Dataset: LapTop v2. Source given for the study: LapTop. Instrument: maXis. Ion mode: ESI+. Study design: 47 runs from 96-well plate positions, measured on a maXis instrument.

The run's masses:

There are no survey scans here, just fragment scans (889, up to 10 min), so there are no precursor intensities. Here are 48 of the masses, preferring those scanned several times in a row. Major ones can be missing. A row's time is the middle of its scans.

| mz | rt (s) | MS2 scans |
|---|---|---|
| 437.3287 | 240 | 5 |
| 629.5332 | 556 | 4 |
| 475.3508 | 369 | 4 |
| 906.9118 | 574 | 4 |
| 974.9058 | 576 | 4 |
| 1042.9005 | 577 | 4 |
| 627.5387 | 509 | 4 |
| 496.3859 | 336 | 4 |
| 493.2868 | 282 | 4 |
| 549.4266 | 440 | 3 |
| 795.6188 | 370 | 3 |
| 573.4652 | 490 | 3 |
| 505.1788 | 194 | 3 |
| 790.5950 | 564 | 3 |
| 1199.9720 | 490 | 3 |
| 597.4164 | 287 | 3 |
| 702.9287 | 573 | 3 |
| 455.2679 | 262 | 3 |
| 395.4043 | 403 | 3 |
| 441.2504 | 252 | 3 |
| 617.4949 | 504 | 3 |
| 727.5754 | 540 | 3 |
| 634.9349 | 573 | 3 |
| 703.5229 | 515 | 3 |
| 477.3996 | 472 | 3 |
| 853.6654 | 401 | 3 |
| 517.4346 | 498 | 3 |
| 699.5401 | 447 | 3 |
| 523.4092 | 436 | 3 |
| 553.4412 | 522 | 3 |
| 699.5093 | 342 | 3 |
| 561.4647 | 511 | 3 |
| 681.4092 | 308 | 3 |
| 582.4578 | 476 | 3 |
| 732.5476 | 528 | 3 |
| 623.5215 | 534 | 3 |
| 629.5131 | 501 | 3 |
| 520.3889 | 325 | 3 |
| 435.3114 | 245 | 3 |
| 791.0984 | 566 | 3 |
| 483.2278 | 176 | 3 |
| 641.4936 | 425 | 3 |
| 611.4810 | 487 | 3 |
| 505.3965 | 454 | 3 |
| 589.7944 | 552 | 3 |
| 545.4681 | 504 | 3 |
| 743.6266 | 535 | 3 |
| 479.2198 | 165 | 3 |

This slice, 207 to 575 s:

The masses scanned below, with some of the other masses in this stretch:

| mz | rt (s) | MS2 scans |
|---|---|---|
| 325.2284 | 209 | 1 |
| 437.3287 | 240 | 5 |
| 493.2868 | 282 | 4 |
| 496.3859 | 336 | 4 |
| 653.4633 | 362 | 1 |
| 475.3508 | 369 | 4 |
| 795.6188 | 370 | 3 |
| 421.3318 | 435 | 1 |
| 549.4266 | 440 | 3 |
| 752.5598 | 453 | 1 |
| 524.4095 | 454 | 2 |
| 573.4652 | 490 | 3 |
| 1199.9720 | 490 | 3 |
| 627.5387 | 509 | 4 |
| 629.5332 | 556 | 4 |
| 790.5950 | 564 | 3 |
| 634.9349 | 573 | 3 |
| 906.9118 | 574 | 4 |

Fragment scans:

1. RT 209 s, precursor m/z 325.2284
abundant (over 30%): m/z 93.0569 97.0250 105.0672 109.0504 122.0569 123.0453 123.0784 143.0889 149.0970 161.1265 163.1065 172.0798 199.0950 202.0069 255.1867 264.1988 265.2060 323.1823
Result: Tentative composition C21H29N2O+. Some main peaks are unassigned, so the spectrum may be mixed.

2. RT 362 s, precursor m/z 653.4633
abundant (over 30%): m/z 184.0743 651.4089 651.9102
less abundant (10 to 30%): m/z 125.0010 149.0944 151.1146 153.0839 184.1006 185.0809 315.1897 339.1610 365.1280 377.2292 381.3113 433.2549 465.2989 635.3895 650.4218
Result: Tentative composition C36H66N2O6P+.

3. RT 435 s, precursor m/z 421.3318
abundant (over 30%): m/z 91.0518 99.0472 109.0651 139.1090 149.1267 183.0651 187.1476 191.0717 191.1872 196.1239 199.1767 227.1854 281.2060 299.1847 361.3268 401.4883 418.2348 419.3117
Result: Tentative composition C26H45O4+.

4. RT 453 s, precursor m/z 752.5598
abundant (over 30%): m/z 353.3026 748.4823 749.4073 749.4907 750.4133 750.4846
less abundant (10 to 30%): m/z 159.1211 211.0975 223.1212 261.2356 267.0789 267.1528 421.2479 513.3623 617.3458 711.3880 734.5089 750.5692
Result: Tentative composition C43H79NO7P+.

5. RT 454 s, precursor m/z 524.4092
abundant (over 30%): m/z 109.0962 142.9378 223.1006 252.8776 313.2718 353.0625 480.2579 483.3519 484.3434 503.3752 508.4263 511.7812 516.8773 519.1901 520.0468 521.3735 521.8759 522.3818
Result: Tentative composition C27H59NO6P+. This scan alone may not settle the call.

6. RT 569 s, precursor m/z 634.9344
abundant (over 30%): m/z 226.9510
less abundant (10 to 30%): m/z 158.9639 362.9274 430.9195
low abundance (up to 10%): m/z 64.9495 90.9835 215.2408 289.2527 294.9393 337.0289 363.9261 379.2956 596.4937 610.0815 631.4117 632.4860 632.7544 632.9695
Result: Reads as inorganic or metal-containing ion.

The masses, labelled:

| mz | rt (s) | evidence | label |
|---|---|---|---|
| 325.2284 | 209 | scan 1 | tentatively C21H29N2O+ (the spectrum may be mixed) |
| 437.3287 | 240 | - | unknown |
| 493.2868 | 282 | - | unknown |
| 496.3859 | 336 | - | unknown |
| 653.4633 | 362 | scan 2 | tentatively C36H66N2O6P+ |
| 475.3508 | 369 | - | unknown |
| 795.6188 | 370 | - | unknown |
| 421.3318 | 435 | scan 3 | tentatively C26H45O4+ |
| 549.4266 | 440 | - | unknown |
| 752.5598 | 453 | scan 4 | tentatively C43H79NO7P+ |
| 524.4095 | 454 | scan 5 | tentatively C27H59NO6P+ |
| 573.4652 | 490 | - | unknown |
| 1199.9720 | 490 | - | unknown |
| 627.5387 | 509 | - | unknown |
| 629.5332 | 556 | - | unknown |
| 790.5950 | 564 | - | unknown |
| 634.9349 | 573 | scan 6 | probably an inorganic or metal-containing ion |
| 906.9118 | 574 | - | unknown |